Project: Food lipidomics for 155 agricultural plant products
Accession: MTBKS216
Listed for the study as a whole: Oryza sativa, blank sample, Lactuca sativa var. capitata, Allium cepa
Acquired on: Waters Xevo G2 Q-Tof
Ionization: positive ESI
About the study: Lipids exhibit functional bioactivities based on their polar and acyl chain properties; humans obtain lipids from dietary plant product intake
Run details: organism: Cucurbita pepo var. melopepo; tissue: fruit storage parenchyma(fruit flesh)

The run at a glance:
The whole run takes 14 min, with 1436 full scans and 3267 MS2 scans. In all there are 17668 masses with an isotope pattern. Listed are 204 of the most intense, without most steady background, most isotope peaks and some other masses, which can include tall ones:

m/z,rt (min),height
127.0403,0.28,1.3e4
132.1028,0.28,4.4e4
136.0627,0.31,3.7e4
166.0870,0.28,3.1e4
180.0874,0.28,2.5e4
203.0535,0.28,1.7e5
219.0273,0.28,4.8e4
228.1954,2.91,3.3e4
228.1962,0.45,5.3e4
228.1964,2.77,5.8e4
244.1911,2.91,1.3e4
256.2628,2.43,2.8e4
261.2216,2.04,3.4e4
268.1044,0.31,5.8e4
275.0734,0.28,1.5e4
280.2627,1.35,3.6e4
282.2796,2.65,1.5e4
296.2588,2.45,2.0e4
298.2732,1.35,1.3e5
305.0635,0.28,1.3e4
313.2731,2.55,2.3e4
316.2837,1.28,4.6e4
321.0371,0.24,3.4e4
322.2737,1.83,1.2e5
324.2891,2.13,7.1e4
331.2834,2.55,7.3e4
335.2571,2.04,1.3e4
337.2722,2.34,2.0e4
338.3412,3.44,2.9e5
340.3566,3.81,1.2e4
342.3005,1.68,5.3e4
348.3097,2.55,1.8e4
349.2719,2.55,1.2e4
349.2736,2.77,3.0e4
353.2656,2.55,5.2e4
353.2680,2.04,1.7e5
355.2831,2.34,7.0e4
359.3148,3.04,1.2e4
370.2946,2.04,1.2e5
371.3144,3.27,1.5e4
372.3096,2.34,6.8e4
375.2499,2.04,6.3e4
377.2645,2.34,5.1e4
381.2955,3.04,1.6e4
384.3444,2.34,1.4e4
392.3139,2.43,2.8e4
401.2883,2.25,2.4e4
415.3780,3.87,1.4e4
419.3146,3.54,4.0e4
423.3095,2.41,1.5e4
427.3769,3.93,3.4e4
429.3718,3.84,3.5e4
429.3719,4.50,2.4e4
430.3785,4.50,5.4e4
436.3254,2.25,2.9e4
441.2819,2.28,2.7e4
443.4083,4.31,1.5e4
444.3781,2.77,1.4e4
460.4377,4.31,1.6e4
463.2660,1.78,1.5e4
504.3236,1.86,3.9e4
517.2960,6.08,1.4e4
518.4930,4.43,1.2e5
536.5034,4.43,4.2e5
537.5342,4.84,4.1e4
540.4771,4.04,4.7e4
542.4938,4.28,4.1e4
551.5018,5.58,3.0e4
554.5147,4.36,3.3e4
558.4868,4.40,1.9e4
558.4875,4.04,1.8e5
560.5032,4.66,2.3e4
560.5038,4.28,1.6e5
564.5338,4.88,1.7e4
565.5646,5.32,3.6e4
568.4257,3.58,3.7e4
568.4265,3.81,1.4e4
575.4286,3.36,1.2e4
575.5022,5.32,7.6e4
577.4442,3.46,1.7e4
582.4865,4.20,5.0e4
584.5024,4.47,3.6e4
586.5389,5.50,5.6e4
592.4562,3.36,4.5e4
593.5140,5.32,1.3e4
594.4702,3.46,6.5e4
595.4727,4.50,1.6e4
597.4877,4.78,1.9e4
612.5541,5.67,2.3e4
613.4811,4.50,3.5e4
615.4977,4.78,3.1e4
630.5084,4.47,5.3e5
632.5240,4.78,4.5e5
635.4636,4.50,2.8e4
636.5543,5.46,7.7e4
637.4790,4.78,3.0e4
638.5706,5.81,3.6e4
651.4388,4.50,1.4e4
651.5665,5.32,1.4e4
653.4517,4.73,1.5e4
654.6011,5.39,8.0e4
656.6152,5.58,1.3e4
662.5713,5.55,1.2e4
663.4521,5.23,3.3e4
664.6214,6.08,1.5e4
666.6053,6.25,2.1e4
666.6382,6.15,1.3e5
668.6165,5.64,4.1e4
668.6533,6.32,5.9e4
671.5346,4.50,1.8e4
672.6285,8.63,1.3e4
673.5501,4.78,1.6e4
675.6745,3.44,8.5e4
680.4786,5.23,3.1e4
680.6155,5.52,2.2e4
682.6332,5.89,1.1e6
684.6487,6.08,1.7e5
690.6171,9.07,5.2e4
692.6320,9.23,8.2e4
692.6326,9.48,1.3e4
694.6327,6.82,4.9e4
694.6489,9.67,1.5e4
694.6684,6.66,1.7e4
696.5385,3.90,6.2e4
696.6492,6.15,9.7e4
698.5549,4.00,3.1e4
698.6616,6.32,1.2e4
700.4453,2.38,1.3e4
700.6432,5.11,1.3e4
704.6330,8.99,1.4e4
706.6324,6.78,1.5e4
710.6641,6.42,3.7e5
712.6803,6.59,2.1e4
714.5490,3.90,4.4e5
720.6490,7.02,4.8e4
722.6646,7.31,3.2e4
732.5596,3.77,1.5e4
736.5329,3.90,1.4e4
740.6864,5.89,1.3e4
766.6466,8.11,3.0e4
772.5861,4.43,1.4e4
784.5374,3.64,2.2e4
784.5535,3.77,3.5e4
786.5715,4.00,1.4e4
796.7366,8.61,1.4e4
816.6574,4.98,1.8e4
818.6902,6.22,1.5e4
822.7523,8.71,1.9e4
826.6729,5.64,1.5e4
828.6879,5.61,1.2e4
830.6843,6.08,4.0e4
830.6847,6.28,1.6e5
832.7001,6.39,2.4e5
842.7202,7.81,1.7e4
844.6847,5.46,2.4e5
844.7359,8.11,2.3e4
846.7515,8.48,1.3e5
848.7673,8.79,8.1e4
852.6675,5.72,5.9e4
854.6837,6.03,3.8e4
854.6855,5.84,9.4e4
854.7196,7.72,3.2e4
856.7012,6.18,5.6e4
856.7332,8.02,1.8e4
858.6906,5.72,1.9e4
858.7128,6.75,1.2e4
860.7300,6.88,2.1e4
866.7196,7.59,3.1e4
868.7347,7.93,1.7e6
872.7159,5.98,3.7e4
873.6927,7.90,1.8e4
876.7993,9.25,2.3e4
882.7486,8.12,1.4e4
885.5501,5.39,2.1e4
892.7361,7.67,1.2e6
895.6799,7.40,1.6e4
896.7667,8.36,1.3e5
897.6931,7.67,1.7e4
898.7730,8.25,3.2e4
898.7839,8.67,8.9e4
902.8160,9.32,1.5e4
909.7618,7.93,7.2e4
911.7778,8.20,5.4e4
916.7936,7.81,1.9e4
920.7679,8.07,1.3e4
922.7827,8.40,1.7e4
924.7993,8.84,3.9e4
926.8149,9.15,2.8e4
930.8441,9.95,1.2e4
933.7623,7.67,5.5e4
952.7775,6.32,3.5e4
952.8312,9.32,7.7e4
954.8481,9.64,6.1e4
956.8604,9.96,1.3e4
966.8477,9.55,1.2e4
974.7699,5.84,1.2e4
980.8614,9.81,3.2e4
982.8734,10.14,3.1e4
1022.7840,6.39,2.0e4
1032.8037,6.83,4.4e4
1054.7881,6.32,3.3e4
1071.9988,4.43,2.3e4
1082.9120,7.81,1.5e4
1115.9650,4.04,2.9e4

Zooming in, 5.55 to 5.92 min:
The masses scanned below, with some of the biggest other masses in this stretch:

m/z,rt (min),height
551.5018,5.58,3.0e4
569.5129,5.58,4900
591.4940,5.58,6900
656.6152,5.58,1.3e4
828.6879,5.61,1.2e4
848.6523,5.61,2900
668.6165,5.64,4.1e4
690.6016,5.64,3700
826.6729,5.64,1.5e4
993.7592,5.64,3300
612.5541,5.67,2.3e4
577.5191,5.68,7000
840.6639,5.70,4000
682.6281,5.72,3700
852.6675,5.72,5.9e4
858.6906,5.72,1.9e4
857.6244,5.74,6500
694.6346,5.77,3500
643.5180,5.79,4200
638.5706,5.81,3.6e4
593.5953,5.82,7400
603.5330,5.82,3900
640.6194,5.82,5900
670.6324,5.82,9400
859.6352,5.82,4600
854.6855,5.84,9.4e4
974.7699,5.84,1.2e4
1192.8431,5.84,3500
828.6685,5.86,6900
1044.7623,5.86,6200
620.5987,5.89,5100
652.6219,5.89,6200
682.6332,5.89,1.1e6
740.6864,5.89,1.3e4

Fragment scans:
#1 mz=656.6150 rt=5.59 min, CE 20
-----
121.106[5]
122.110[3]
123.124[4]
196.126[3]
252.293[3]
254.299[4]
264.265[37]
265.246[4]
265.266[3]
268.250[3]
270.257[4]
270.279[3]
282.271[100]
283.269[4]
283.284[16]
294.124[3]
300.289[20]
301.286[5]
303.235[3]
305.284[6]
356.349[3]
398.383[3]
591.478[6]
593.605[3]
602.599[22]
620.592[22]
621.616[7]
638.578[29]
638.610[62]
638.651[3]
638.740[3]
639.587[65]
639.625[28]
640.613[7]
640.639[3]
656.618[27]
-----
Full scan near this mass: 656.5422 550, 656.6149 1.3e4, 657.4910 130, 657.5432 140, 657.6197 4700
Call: Assigned product ions: 639.587 C40H79O5+, 638.610 C40H80NO4+, 620.592 C40H78NO3+. Ion formula probably C40H82NO5+. Much of the strong signal is not assigned to this ion.

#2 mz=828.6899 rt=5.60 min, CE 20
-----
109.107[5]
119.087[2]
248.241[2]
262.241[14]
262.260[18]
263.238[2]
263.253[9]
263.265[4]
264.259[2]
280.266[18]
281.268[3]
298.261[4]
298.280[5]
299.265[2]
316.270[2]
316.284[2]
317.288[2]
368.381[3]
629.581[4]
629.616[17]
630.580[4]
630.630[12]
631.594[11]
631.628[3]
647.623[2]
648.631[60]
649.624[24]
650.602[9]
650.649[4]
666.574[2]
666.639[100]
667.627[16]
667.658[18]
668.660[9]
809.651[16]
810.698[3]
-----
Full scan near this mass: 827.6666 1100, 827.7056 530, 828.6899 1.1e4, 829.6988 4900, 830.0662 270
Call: Likely the lipid HexCer 42:1;O3 (C48H93NO9, [M+H]+).

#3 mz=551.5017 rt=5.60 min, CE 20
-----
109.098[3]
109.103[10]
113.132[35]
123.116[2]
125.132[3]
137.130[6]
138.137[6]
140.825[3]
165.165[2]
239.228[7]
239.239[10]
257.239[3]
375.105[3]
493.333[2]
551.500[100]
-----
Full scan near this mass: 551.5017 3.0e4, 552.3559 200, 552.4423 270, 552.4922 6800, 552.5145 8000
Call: Ion formula probably C35H67O4+. A better scan would help confirm this.

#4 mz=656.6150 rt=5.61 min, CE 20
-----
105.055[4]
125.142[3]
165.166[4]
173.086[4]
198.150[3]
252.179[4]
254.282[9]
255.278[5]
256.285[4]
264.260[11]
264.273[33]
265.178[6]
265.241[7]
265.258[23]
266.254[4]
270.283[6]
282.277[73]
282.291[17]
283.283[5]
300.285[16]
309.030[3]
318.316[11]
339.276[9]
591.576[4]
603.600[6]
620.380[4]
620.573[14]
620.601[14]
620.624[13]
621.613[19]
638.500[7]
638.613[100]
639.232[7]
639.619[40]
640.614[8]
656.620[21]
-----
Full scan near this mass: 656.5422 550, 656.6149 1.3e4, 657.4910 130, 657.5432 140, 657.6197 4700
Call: Assigned ions: 638.613 C40H80NO4+, 620.601 C40H78NO3+, 318.316 C22H40N+, 282.277 C18H36NO+, 265.178 C16H25O3+, 254.282 C17H36N+. C40H82NO5+; most likely C40H81NO5 as [M+H]+. No structure assigned. Likely class: Sphingolipids.

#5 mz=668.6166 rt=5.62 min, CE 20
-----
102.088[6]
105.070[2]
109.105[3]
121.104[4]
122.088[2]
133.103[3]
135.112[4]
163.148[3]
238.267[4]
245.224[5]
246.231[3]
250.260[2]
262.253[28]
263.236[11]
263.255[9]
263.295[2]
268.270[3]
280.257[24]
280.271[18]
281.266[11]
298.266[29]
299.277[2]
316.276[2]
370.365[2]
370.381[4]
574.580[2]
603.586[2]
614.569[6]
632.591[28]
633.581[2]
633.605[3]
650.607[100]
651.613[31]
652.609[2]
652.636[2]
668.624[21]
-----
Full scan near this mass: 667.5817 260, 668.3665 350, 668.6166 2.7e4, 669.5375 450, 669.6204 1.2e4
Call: Assigned ions: 650.607 C41H80NO4+, 263.236 C18H31O+, 262.253 C18H32N+. A weak lead: Cer 41:1;O4, C41H81NO5, [M+H]+.

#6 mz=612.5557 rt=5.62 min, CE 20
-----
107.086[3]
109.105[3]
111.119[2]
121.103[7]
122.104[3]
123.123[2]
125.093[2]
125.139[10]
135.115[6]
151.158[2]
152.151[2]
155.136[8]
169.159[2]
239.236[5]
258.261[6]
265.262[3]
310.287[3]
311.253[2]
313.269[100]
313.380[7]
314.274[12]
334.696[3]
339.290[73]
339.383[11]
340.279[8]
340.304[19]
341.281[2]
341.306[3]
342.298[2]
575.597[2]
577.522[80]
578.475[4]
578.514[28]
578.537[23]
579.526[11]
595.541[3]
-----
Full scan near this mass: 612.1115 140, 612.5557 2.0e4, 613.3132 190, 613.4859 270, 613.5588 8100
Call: The ion is C37H74NO5+. Likely class: Glycerolipids. A better scan would help confirm this.

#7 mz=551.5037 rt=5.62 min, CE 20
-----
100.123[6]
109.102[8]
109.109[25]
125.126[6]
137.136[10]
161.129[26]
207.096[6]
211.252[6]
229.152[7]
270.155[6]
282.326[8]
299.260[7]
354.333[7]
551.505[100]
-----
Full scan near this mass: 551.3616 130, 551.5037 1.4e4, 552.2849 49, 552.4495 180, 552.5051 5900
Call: Ion formula probably C35H67O4+. A better scan would help confirm this.

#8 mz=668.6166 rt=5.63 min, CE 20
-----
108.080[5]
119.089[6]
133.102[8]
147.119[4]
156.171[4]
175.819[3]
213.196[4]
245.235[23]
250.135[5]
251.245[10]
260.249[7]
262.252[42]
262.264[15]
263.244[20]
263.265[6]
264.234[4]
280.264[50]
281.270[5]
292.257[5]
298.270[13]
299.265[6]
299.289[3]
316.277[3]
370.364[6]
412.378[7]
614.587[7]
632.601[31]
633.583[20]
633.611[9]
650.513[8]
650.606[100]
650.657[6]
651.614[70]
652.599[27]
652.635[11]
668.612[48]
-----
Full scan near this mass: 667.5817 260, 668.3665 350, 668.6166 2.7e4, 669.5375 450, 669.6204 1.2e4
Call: Fragment formulas: 650.606 C41H80NO4+, 633.583 C41H77O4+, 632.601 C41H78NO3+, 280.264 C18H34NO+, 262.252 C18H32N+, 133.102 C10H13+. C41H82NO5+; most likely C41H81NO5 as [M+H]+. No structure assigned. Likely class: Sphingolipids.

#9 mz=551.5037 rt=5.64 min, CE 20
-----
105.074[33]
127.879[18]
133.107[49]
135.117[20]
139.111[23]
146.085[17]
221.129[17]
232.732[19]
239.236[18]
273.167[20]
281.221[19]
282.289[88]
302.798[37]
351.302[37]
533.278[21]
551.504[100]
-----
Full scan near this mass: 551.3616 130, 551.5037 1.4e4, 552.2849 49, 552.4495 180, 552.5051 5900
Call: Ion formula probably C35H67O4+. A better scan would help confirm this.

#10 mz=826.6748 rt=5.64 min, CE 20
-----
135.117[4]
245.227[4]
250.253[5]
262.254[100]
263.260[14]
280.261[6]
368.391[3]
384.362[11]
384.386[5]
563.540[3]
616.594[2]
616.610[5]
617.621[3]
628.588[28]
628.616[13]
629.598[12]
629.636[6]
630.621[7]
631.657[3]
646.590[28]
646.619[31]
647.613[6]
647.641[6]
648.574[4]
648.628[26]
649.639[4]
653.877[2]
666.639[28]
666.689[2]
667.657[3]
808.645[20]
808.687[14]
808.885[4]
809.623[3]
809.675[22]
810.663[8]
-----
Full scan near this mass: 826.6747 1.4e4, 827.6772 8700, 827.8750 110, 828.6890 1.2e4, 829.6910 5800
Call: Assigned product ions: 666.639 C42H84NO4+, 646.619 C42H80NO3+, 262.254 C18H32N+. Likely the lipid HexCer 42:2;O3 (C48H91NO9, [M+H]+).

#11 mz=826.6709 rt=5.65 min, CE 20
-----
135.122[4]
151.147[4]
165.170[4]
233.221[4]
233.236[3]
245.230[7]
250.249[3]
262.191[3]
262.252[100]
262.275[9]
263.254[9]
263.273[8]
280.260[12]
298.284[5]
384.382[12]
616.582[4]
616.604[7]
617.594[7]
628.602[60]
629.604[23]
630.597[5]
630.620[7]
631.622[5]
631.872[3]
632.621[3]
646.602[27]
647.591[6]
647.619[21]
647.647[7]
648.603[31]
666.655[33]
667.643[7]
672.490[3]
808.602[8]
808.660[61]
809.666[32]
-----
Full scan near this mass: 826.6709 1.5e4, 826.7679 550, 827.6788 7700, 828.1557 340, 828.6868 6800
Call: Fragments: 808.660 C48H90NO8+, 666.655 C46H84NO+, 628.602 C42H78NO2+, 262.252 C18H32N+. A weak lead: HexCer 42:2;O3, C48H91NO9, [M+H]+.

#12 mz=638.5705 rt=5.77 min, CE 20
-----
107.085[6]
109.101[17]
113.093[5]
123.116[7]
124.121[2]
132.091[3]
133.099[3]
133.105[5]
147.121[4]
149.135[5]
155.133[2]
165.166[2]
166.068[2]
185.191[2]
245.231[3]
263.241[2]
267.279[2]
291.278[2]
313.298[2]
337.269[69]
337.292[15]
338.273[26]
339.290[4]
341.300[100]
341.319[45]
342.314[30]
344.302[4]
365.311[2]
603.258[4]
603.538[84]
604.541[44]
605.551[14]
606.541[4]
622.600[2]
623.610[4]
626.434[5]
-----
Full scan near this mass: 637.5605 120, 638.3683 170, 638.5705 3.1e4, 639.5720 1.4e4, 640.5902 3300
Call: Assigned ions: 603.538 C39H71O4+, 342.314 C24H40N+, 341.319 C25H41+, 109.101 C8H13+. The ion is C39H76NO5+. Likely class: Glycerolipids.

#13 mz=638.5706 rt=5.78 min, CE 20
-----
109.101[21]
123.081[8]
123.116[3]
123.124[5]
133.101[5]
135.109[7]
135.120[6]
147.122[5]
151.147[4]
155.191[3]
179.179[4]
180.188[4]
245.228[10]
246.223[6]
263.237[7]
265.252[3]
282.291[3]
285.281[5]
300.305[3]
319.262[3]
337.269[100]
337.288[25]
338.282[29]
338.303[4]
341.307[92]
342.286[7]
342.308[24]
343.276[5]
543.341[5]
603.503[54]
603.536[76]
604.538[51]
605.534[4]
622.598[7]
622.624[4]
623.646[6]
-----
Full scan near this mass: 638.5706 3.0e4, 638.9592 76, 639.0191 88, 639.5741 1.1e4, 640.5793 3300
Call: Peaks explained: 603.536 C39H71O4+, 341.307 C21H41O3+, 337.288 C25H37+, 109.101 C8H13+. The ion is C39H76NO5+. Likely class: Glycerolipids.

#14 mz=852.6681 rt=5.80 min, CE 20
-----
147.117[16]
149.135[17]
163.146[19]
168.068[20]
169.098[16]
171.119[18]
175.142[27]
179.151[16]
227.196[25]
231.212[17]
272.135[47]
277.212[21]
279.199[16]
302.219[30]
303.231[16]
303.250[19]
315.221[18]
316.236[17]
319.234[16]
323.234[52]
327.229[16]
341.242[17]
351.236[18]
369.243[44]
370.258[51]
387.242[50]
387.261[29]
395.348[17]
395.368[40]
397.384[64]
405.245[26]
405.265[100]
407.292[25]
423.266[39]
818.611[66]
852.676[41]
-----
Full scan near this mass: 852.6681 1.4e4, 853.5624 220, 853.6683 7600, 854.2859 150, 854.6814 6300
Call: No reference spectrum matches. Formula: undetermined. Small ions: 147.117 C11H15+.

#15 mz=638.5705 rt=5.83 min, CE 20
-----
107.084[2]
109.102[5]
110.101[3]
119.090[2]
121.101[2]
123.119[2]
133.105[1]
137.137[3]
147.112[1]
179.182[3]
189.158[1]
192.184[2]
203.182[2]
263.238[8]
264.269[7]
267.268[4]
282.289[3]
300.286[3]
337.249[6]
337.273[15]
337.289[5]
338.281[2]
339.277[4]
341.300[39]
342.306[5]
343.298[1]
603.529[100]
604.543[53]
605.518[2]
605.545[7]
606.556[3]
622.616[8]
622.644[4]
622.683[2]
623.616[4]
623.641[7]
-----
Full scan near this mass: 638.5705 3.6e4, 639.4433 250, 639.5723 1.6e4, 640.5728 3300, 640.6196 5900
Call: The ion is C39H76NO5+.

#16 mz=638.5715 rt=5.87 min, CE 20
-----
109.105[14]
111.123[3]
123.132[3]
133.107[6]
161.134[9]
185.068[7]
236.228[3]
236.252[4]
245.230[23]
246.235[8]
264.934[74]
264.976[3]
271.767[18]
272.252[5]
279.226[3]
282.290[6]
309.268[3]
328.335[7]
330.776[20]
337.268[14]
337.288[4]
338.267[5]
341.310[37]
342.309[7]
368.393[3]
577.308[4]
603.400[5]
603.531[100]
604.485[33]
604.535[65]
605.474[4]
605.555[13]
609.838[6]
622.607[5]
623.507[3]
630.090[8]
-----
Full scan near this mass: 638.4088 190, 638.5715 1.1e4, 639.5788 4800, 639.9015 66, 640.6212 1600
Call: Fragment formulas: 604.535 C38H70NO4+, 603.531 C39H71O4+. Ion formula probably C39H76NO5+.

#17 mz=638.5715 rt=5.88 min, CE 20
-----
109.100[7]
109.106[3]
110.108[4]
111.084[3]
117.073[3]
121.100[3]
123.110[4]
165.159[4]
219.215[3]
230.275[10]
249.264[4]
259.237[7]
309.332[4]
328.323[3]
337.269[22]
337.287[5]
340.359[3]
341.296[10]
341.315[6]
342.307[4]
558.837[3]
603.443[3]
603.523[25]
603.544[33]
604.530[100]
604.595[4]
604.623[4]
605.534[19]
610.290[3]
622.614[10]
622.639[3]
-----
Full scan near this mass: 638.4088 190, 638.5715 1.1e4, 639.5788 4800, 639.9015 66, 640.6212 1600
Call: Fragment formulas: 604.530 C38H70NO4+, 337.287 C25H37+, 109.100 C8H13+. Ion formula probably C39H76NO5+. Likely class: Glycerolipids.

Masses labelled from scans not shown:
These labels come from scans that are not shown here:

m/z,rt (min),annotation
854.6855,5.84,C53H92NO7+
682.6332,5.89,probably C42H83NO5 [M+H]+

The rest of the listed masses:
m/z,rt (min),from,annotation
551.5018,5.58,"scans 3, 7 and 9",tentatively C35H67O4+
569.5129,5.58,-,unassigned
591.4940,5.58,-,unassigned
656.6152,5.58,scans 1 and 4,probably C40H81NO5 [M+H]+
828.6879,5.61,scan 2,"likely HexCer 42:1;O3, C48H93NO9 [M+H]+"
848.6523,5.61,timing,probably [M+Na]+ of the molecule that gives 826.6729 (likely HexCer 42:2;O3)
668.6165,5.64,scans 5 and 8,"tentatively Cer 41:1;O4, C41H81NO5 [M+H]+"
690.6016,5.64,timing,probably [M+Na]+ of the molecule that gives 668.6165 (tentatively Cer 41:1;O4)
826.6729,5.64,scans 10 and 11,"likely HexCer 42:2;O3, C48H91NO9 [M+H]+"
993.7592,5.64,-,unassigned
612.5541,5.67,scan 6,probably C37H74NO5+
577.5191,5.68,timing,probably an in-source fragment of the molecule that gives 612.5541 (C37H74NO5+)
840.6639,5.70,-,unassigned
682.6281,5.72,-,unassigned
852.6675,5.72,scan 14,unassigned
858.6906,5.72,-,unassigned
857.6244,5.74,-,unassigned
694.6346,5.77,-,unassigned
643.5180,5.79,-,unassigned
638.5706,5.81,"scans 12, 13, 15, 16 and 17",C39H76NO5+
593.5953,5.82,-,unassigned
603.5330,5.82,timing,probably an in-source fragment of the molecule that gives 638.5706 (C39H76NO5+)
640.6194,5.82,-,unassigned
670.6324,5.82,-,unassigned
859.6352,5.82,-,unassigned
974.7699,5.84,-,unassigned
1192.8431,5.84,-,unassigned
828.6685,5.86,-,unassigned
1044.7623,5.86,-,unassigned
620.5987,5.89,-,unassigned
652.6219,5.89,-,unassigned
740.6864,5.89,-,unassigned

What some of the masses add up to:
- At 5.64 min, 2 masses probably come from one molecule, likely HexCer 42:2;O3 (C48H91NO9): 826.6729 [M+H]+ and 848.6523 [M+Na]+.
- At 5.64 min, 2 masses probably come from one molecule, tentatively Cer 41:1;O4 (C41H81NO5): 668.6165 [M+H]+ and 690.6016 [M+Na]+.